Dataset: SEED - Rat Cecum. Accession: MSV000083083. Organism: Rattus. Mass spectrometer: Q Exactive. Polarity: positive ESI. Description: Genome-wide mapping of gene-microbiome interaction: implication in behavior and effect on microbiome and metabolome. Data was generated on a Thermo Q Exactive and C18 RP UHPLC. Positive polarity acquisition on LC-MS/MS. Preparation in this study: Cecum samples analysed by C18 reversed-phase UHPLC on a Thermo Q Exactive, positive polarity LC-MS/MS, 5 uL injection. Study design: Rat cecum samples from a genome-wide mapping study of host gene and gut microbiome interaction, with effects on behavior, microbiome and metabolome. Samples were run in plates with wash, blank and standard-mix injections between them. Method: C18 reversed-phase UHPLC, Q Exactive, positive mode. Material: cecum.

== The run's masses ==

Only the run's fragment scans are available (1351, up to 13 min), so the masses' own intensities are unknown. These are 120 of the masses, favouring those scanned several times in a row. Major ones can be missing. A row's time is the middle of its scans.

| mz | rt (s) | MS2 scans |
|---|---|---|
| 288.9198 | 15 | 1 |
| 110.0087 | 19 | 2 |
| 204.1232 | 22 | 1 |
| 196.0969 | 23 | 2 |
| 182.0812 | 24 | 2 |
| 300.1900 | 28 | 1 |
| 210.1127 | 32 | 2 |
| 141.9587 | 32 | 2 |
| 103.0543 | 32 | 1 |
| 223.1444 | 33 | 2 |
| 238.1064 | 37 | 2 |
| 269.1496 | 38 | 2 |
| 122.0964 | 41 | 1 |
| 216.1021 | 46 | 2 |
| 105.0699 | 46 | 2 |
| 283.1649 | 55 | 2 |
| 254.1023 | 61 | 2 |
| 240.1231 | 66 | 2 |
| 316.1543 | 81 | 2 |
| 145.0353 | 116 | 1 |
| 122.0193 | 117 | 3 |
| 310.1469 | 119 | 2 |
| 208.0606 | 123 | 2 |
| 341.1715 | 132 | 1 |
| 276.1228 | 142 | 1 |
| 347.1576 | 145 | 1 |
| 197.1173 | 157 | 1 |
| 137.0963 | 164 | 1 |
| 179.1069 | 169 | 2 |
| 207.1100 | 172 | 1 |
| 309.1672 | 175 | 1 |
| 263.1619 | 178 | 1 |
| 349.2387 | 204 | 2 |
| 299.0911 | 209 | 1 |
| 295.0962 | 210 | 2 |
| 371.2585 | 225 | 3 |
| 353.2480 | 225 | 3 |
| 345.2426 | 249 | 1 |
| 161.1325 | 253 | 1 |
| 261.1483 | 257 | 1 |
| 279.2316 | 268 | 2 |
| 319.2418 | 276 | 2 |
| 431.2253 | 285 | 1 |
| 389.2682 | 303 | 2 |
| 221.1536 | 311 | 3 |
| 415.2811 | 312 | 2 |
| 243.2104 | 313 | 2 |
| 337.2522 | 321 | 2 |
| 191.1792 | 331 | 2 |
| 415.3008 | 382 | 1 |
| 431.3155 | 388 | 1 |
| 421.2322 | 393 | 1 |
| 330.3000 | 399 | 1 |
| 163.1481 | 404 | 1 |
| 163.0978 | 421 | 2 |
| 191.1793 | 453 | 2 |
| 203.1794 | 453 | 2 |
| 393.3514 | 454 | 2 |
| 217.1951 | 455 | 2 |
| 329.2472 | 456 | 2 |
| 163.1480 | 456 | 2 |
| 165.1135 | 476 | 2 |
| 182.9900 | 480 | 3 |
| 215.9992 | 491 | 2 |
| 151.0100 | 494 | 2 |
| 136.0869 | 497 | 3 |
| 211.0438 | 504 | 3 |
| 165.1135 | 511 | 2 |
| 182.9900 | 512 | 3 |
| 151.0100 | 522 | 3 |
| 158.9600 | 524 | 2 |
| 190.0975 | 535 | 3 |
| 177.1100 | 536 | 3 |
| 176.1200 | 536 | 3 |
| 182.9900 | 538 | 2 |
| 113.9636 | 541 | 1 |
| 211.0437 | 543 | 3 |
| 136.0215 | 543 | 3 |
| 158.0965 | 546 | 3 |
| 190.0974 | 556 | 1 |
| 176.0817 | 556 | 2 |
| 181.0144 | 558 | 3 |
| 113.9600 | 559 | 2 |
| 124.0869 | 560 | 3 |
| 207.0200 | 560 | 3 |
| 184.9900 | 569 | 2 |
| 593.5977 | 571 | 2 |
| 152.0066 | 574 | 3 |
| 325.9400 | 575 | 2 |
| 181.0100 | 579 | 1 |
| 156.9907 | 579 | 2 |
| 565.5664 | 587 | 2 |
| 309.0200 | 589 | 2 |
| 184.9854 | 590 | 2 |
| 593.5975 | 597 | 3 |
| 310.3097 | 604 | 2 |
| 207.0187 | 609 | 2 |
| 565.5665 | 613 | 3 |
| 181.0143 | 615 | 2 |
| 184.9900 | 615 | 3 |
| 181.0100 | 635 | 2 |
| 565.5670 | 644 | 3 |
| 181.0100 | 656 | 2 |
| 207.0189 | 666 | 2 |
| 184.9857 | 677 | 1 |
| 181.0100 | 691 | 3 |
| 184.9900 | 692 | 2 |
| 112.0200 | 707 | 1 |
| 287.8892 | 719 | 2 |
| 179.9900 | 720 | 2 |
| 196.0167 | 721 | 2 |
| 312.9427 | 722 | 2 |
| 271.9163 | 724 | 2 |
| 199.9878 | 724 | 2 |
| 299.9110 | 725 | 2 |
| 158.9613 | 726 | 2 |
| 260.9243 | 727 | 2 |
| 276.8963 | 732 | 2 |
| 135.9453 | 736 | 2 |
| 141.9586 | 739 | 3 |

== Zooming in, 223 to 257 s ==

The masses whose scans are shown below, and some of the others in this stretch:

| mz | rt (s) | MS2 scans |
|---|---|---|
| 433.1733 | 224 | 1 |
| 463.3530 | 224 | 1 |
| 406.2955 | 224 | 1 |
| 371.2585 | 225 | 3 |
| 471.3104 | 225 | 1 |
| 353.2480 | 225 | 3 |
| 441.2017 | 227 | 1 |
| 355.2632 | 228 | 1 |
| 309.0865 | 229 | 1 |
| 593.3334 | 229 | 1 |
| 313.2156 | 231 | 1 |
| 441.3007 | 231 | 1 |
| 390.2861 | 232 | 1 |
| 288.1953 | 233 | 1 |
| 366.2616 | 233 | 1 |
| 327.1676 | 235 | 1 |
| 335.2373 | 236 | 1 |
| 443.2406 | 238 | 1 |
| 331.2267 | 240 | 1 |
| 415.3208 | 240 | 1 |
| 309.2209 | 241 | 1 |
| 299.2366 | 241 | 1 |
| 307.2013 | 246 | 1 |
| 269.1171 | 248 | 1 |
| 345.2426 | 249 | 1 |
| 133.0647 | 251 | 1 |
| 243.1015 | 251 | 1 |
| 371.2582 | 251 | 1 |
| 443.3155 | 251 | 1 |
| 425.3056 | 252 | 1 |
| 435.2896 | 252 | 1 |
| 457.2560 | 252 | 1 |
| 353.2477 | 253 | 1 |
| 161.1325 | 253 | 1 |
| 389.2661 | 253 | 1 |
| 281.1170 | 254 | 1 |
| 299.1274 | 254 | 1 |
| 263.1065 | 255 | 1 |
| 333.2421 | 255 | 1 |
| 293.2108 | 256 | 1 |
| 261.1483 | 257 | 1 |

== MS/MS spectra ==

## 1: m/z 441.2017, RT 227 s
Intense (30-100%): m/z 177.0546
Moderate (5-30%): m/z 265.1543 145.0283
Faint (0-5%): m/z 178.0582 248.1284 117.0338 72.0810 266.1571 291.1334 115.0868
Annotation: Neutral formula C24H28N2O6 ([M+H]+); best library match Diferuloyl putrescine, SMILES COc1cc(C=CC(=O)NCCCCNC(=O)C=Cc2ccc(O)c(OC)c2)ccc1O. Isomers are not excluded. Belongs to Benzenoids / Phenols.
Assigned peaks: 291.1334 C15H19N2O4+ (piece *C(=O)NCCCCNC(=O)C=Cc1ccc(O)c(OC)c1); 265.1543 C14H21N2O3+ (piece *NCCCCNC(=O)C=Cc1ccc(O)c(OC)c1); 248.1284 C14H18NO3+ (piece *CCCCNC(=O)C=Cc1ccc(O)c(OC)c1); 177.0546 C10H9O3+ feruloyl acylium; 145.0283 C9H5O2+; 117.0338 C8H5O+; 115.0868 C5H11N2O+

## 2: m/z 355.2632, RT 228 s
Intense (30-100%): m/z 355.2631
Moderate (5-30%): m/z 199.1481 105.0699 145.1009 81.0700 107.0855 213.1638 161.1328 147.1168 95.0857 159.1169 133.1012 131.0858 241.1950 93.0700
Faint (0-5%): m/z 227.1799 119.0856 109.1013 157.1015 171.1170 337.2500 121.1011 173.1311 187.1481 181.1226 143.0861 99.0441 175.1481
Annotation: Ion formula C24H35O2+; adduct and structure open. Estimated probability 1.00. Likely class: Steroids and steroid derivatives.
Assigned peaks: 355.2631 precursor; 241.1950 C18H25+; 227.1799 C17H23+; 213.1638 C16H21+; 199.1481 C15H19+; 187.1481 C14H19+; 181.1226 C11H17O2+; 175.1481 C13H19+; 171.1170 C13H15+; 161.1328 C12H17+; 159.1169 C12H15+; 157.1015 C12H13+; 147.1168 C11H15+; 145.1009 C11H13+; 143.0861 C11H11+; 133.1012 C10H13+; 131.0858 C10H11+; 121.1011 C9H13+; 119.0856 C9H11+; 109.1013 C8H13+; 107.0855 C8H11+; 105.0699 C8H9+; 99.0441 C5H7O2+; 95.0857 C7H11+; 93.0700 C7H9+; 81.0700 C6H9+

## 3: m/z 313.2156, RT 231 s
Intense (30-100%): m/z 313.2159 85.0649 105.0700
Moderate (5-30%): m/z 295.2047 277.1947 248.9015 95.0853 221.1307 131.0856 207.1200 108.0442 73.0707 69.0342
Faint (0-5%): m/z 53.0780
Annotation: Ion formula C21H29O2+; adduct and structure open. Estimated probability 1.00.
Assigned peaks: 313.2159 precursor; 295.2047 C21H27O+ (loss of H2O); 277.1947 C21H25+ (loss of 2 H2O); 131.0856 C10H11+; 105.0700 C8H9+; 95.0853 C7H11+; 85.0649 C5H9O+; 69.0342 C4H5O+

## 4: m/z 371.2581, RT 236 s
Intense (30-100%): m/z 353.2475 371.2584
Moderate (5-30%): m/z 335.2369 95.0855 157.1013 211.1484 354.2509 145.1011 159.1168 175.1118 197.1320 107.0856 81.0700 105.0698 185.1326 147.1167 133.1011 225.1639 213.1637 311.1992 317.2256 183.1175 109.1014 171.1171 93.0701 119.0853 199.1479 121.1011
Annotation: Ion formula C24H35O3+; adduct and structure open. Estimated probability 1.00. Likely class: Steroids and steroid derivatives.
Assigned peaks: 371.2584 precursor; 353.2475 C24H33O2+ (loss of H2O); 335.2369 C24H31O+ (loss of 2 H2O); 317.2256 C24H29+ (loss of 3 H2O); 225.1639 C17H21+; 213.1637 C16H21+; 211.1484 C16H19+; 199.1479 C15H19+; 197.1320 C15H17+; 185.1326 C14H17+; 183.1175 C14H15+; 175.1118 C12H15O+; 171.1171 C13H15+; 159.1168 C12H15+; 157.1013 C12H13+; 147.1167 C11H15+; 145.1011 C11H13+; 133.1011 C10H13+; 121.1011 C9H13+; 119.0853 C9H11+; 109.1014 C8H13+; 107.0856 C8H11+; 105.0698 C8H9+; 95.0855 C7H11+; 93.0701 C7H9+; 81.0700 C6H9+

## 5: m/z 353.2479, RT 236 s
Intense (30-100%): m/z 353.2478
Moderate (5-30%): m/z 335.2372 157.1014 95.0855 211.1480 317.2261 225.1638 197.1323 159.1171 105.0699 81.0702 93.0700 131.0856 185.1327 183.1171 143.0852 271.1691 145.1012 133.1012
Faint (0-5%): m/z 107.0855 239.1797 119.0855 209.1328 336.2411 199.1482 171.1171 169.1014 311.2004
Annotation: Ion formula C24H33O2+; adduct and structure open. Estimated probability 0.99. Likely class: Steroids and steroid derivatives.
Assigned peaks: 353.2478 precursor; 335.2372 C24H31O+ (loss of H2O); 317.2261 C24H29+ (loss of 2 H2O); 311.2004 C21H27O2+ (loss of C3H6); 271.1691 C18H23O2+ (loss of C6H10); 239.1797 C18H23+; 225.1638 C17H21+; 211.1480 C16H19+; 209.1328 C16H17+; 199.1482 C15H19+; 197.1323 C15H17+; 185.1327 C14H17+; 183.1171 C14H15+; 171.1171 C13H15+; 169.1014 C13H13+; 159.1171 C12H15+; 157.1014 C12H13+; 145.1012 C11H13+; 143.0852 C11H11+; 133.1012 C10H13+; 131.0856 C10H11+; 119.0855 C9H11+; 107.0855 C8H11+; 105.0699 C8H9+; 95.0855 C7H11+; 93.0700 C7H9+; 81.0702 C6H9+

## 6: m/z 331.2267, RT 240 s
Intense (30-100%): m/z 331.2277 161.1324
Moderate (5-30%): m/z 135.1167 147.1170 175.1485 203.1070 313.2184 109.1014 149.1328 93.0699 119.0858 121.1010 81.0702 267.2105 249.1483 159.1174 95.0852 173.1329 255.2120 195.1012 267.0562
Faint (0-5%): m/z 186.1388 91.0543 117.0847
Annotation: Ion formula C21H31O3+; adduct and structure open. Estimated probability 1.00.
Assigned peaks: 331.2277 precursor; 267.2105 C20H27+ (loss of CH2O2 + H2O); 249.1483 C15H21O3+ (loss of C6H10); 203.1070 C13H15O2+; 195.1012 C11H15O3+; 175.1485 C13H19+; 173.1329 C13H17+; 161.1324 C12H17+; 159.1174 C12H15+; 149.1328 C11H17+; 147.1170 C11H15+; 135.1167 C10H15+; 121.1010 C9H13+; 119.0858 C9H11+; 109.1014 C8H13+; 95.0852 C7H11+; 93.0699 C7H9+; 91.0543 C7H7+; 81.0702 C6H9+

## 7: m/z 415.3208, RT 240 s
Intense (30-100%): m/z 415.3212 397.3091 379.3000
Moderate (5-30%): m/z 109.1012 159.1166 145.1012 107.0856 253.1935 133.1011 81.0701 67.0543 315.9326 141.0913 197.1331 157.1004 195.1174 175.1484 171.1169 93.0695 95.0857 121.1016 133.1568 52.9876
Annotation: Ion formula C27H43O3+; adduct and structure open. Estimated probability 1.00. Likely class: Steroids and steroid derivatives.
Assigned peaks: 415.3212 precursor; 397.3091 C27H41O2+ (loss of H2O); 379.3000 C27H39O+ (loss of 2 H2O); 197.1331 C15H17+; 195.1174 C15H15+; 175.1484 C13H19+; 171.1169 C13H15+; 159.1166 C12H15+; 157.1004 C12H13+; 145.1012 C11H13+; 141.0913 C8H13O2+; 133.1011 C10H13+; 121.1016 C9H13+; 109.1012 C8H13+; 107.0856 C8H11+; 95.0857 C7H11+; 93.0695 C7H9+; 81.0701 C6H9+; 67.0543 C5H7+

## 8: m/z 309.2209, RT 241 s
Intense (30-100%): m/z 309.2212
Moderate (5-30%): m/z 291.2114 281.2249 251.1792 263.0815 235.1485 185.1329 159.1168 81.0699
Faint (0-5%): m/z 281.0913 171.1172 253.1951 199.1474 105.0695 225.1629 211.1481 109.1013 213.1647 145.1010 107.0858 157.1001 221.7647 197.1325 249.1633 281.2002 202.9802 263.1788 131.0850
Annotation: Ion formula C22H29O+; adduct and structure open. Estimated probability 0.97.
Assigned peaks: 309.2212 precursor; 291.2114 C22H27+ (loss of H2O); 263.1788 C20H23+ (loss of C2H6O); 253.1951 C19H25+ (loss of C3H4O); 251.1792 C19H23+ (loss of C3H6O); 249.1633 C19H21+ (loss of C3H8O); 235.1485 C18H19+ (loss of C4H10O); 225.1629 C17H21+ (loss of C5H8O); 213.1647 C16H21+ (loss of C6H8O); 211.1481 C16H19+ (loss of C6H10O); 199.1474 C15H19+; 197.1325 C15H17+; 185.1329 C14H17+; 171.1172 C13H15+; 159.1168 C12H15+; 145.1010 C11H13+; 131.0850 C10H11+; 109.1013 C8H13+; 107.0858 C8H11+; 105.0695 C8H9+; 81.0699 C6H9+

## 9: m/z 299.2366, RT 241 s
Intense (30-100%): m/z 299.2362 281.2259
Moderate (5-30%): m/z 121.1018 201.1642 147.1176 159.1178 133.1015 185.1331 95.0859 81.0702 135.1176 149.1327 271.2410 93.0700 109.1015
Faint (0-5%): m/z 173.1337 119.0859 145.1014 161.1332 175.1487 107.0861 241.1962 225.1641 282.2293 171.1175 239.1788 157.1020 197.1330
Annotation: Ion formula C21H31O+; adduct and structure open. Estimated probability 1.00. Likely class: Steroids and steroid derivatives.
Assigned peaks: 299.2362 precursor; 281.2259 C21H29+ (loss of H2O); 271.2410 C20H31+ (loss of CO); 239.1788 C18H23+ (loss of C3H8O); 225.1641 C17H21+ (loss of C4H10O); 201.1642 C15H21+ (loss of C6H10O); 197.1330 C15H17+; 185.1331 C14H17+; 175.1487 C13H19+; 171.1175 C13H15+; 161.1332 C12H17+; 159.1178 C12H15+; 157.1020 C12H13+; 149.1327 C11H17+; 147.1176 C11H15+; 145.1014 C11H13+; 135.1176 C10H15+; 133.1015 C10H13+; 121.1018 C9H13+; 119.0859 C9H11+; 109.1015 C8H13+; 107.0861 C8H11+; 95.0859 C7H11+; 93.0700 C7H9+; 81.0702 C6H9+

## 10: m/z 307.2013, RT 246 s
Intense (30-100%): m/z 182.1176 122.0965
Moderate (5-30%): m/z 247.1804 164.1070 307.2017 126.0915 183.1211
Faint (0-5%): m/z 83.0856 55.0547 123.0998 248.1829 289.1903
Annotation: Tentative composition C17H27N2O3+. Estimated probability 0.51.
Assigned peaks: 307.2017 precursor; 247.1804 C15H23N2O+ (loss of C2H4O2); 182.1176 C10H16NO2+; 164.1070 C10H14NO+; 126.0915 C7H12NO+; 122.0965 C8H12N+; 83.0856 C6H11+

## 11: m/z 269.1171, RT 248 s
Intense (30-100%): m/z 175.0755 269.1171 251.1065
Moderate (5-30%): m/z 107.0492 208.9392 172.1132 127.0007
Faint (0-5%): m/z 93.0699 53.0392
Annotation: Ion formula C17H17O3+; adduct and structure open. Estimated probability 1.00.
Assigned peaks: 269.1171 precursor; 251.1065 C17H15O2+ (loss of H2O); 175.0755 C11H11O2+ (loss of C6H6O); 107.0492 C7H7O+; 93.0699 C7H9+

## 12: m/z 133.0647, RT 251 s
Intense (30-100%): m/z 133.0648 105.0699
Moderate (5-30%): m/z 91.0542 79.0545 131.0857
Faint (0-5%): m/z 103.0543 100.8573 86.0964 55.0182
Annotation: Ion formula C9H9O+; adduct and structure open. Estimated probability 1.00.
Assigned peaks: 133.0648 precursor; 105.0699 C8H9+ (loss of CO); 103.0543 C8H7+ (loss of CH2O); 91.0542 C7H7+ (loss of C2H2O); 79.0545 C6H7+ (loss of C3H2O)

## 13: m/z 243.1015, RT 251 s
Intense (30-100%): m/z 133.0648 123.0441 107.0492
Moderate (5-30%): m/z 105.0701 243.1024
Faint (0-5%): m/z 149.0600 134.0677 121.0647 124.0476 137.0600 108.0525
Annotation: Neutral formula C15H14O3 ([M+H]+); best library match Equol, SMILES c1cc(O)cc2c1CC(c1ccc(O)cc1)CO2. Belongs to Isoflavonoids.
Assigned peaks: 243.1024 precursor; 149.0600 C9H9O2+ (piece *C1COc2cc(O)ccc2C1); 137.0600 C8H9O2+; 133.0648 C9H9O+; 123.0441 C7H7O2+; 121.0647 C8H9O+; 107.0492 C7H7O+ hydroxybenzyl; 105.0701 C8H9+

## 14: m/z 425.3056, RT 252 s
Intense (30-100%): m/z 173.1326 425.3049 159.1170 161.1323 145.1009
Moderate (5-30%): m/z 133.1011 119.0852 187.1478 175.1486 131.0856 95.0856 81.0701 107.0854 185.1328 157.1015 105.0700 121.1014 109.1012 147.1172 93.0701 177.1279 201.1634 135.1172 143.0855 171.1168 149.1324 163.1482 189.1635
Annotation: Ion formula C28H41O3+; adduct and structure open. Estimated probability 1.00.
Assigned peaks: 425.3049 precursor; 201.1634 C15H21+; 189.1635 C14H21+; 187.1478 C14H19+; 185.1328 C14H17+; 177.1279 C12H17O+; 175.1486 C13H19+; 173.1326 C13H17+; 171.1168 C13H15+; 163.1482 C12H19+; 161.1323 C12H17+; 159.1170 C12H15+; 157.1015 C12H13+; 149.1324 C11H17+; 147.1172 C11H15+; 145.1009 C11H13+; 143.0855 C11H11+; 135.1172 C10H15+; 133.1011 C10H13+; 131.0856 C10H11+; 121.1014 C9H13+; 119.0852 C9H11+; 109.1012 C8H13+; 107.0854 C8H11+; 105.0700 C8H9+; 95.0856 C7H11+; 93.0701 C7H9+; 81.0701 C6H9+

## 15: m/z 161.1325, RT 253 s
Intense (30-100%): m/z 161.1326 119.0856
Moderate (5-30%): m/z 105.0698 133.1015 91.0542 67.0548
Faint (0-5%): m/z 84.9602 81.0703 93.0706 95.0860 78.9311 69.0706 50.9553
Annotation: Ion formula C12H17+; adduct and structure open. Estimated probability 0.99.
Assigned peaks: 161.1326 precursor; 133.1015 C10H13+ (loss of C2H4); 119.0856 C9H11+ (loss of C3H6); 105.0698 C8H9+ (loss of C4H8); 95.0860 C7H11+ (loss of C5H6); 93.0706 C7H9+ (loss of C5H8); 91.0542 C7H7+ (loss of C5H10); 81.0703 C6H9+ (loss of C6H8); 69.0706 C5H9+ (loss of C7H8); 67.0548 C5H7+ (loss of C7H10)

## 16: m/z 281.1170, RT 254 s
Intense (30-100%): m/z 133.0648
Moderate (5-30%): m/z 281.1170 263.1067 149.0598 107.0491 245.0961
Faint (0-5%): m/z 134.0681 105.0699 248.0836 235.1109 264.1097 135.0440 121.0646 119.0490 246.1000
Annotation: Ion formula C18H17O3+; adduct and structure open. Estimated probability 0.98. Likely class: Furanoid lignans.
Assigned peaks: 281.1170 precursor; 263.1067 C18H15O2+ (loss of H2O); 245.0961 C18H13O+ (loss of 2 H2O); 149.0598 C9H9O2+; 133.0648 C9H9O+; 107.0491 C7H7O+

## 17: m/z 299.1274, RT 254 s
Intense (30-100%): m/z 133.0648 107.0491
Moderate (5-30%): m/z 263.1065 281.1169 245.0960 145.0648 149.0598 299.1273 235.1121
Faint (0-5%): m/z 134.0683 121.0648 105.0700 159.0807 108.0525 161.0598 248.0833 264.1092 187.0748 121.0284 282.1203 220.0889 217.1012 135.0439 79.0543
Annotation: Putatively Enterolactone (C18H18O4, [M+H]+): O=C1OCC(Cc2cccc(O)c2)C1Cc1cccc(O)c1 Regioisomers cannot be ruled out by MS2. (Furanoid lignans).
Assigned peaks: 299.1273 precursor; 281.1169 C18H17O3+ (loss of H2O); 263.1065 C18H15O2+ (loss of 2 H2O); 245.0960 C18H13O+ (loss of 3 H2O); 235.1121 C17H15O+ (loss of CH2O2 + H2O); 217.1012 C17H13+; 187.0748 C12H11O2+; 161.0598 C10H9O2+; 159.0807 C11H11O+; 149.0598 C9H9O2+; 145.0648 C10H9O+; 135.0439 C8H7O2+; 133.0648 C9H9O+; 121.0648 C8H9O+; 121.0284 C7H5O2+; 107.0491 C7H7O+ (piece *Cc1cccc(O)c1); 105.0700 C8H9+; 79.0543 C6H7+

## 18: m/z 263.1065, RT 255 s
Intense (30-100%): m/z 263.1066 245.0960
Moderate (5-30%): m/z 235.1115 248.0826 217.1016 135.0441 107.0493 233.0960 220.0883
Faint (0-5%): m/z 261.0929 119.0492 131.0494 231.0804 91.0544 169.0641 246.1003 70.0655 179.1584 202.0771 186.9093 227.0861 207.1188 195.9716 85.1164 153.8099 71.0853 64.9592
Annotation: Comes out with scan 17, and together they fit one molecule, C18H18O4, as [M+H]+ there and [M+H-2H2O]+ here. That would make the ion C18H15O2+.
Assigned peaks: 263.1066 precursor; 248.0826 C17H12O2+•; 245.0960 C18H13O+ (loss of H2O); 235.1115 C17H15O+ (loss of CO); 233.0960 C17H13O+ (loss of CH2O); 231.0804 C17H11O+ (loss of CH4O); 220.0883 C16H12O+•; 217.1016 C17H13+ (loss of CH2O2); 169.0641 C12H9O+ (loss of C6H6O); 135.0441 C8H7O2+; 131.0494 C9H7O+; 119.0492 C8H7O+; 107.0493 C7H7O+; 91.0544 C7H7+

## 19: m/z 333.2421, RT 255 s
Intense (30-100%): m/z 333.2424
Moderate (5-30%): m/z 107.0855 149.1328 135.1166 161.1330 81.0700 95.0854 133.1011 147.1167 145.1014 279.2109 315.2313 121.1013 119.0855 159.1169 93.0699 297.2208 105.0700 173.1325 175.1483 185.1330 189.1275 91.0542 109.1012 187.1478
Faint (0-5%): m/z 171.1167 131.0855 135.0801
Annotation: Likely formula C21H32O3 ([M+H]+, ion C21H33O3+). Estimated probability 0.93. Likely class: Steroids and steroid derivatives.
Structure candidates for C21H32O3 [M+H]+, most likely first: CC12CCC3C(CCC4CC(O)CCC43C)C1CC=C2C(=O)CO (in silico) (0.10); Alfaxalone, CC(=O)C1CCC2C3CCC4CC(O)CCC4(C)C3C(=O)CC12C (0.07); CC(=O)C1=CC(O)C2C3CCC4CC(O)CCC4(C)C3CCC12C (0.06); CC(=O)C1CC2C3CCC4CC(O)CCC4(C)C3CCC2(C)C1=O (0.04); CC(=O)C12OC1CC1C3CCC4CC(O)CCC4(C)C3CCC12C (0.03); none of these (0.70)
Assigned peaks: 333.2424 precursor; 315.2313 C21H31O2+ (loss of H2O); 297.2208 C21H29O+ (loss of 2 H2O); 279.2109 C21H27+ (loss of 3 H2O); 189.1275 C13H17O+; 187.1478 C14H19+; 185.1330 C14H17+; 175.1483 C13H19+; 173.1325 C13H17+; 171.1167 C13H15+; 161.1330 C12H17+; 159.1169 C12H15+; 149.1328 C11H17+; 147.1167 C11H15+; 145.1014 C11H13+; 135.1166 C10H15+; 135.0801 C9H11O+; 133.1011 C10H13+; 131.0855 C10H11+; 121.1013 C9H13+; 119.0855 C9H11+; 109.1012 C8H13+; 107.0855 C8H11+; 105.0700 C8H9+; 95.0854 C7H11+; 93.0699 C7H9+; 91.0542 C7H7+; 81.0700 C6H9+

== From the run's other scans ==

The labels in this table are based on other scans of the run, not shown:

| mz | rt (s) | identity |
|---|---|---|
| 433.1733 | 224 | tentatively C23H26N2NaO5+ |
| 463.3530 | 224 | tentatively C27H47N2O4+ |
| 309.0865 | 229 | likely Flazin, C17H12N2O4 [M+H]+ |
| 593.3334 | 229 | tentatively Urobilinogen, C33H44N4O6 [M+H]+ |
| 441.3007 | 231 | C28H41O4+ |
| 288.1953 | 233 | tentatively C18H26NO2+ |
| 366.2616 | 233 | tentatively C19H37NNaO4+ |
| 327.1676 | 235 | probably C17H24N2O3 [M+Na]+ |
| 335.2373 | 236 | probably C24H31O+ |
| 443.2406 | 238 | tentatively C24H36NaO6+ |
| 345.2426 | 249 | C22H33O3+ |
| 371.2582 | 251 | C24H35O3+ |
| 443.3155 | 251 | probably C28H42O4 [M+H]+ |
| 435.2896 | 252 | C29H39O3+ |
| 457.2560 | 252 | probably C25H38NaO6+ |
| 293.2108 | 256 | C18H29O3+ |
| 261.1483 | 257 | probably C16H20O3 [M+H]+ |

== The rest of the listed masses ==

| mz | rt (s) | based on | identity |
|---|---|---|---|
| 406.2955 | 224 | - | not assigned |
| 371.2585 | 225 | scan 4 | C24H35O3+ |
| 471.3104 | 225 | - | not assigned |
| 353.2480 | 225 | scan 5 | C24H33O2+ |
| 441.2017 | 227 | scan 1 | putatively Diferuloyl putrescine, C24H28N2O6 [M+H]+ |
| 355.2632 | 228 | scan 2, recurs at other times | C24H35O2+ (perhaps background, or a peak's tail) |
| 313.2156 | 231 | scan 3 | C21H29O2+ |
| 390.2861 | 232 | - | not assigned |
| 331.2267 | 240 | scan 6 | C21H31O3+ |
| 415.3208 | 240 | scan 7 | C27H43O3+ |
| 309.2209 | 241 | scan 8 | C22H29O+ |
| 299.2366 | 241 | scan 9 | C21H31O+ |
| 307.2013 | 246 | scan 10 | tentatively C17H27N2O3+ |
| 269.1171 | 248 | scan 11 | C17H17O3+ |
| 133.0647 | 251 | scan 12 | C9H9O+ |
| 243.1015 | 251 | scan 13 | putatively Equol, C15H14O3 [M+H]+ |
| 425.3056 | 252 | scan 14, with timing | probably [M+H-H2O]+ of the molecule that gives 443.3155 (C28H42O4) |
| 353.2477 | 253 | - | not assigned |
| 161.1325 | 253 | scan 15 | C12H17+ |
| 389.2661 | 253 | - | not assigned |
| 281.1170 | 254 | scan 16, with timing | probably [M+H-H2O]+ of the molecule that gives 299.1274 (putatively Enterolactone) |
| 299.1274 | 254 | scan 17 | putatively Enterolactone, C18H18O4 [M+H]+ |
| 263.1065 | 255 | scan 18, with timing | probably [M+H-2H2O]+ of the molecule that gives 299.1274 (putatively Enterolactone) |
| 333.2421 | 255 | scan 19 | probably C21H32O3 [M+H]+ |

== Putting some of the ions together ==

- At 251 s, 2 masses probably come from one molecule, C28H42O4: 443.3155 [M+H]+ and 425.3056 [M+H-H2O]+.
- At 254 s, 3 masses probably come from one molecule, putatively Enterolactone (C18H18O4): 299.1274 [M+H]+, 281.1170 [M+H-H2O]+ and 263.1065 [M+H-2H2O]+.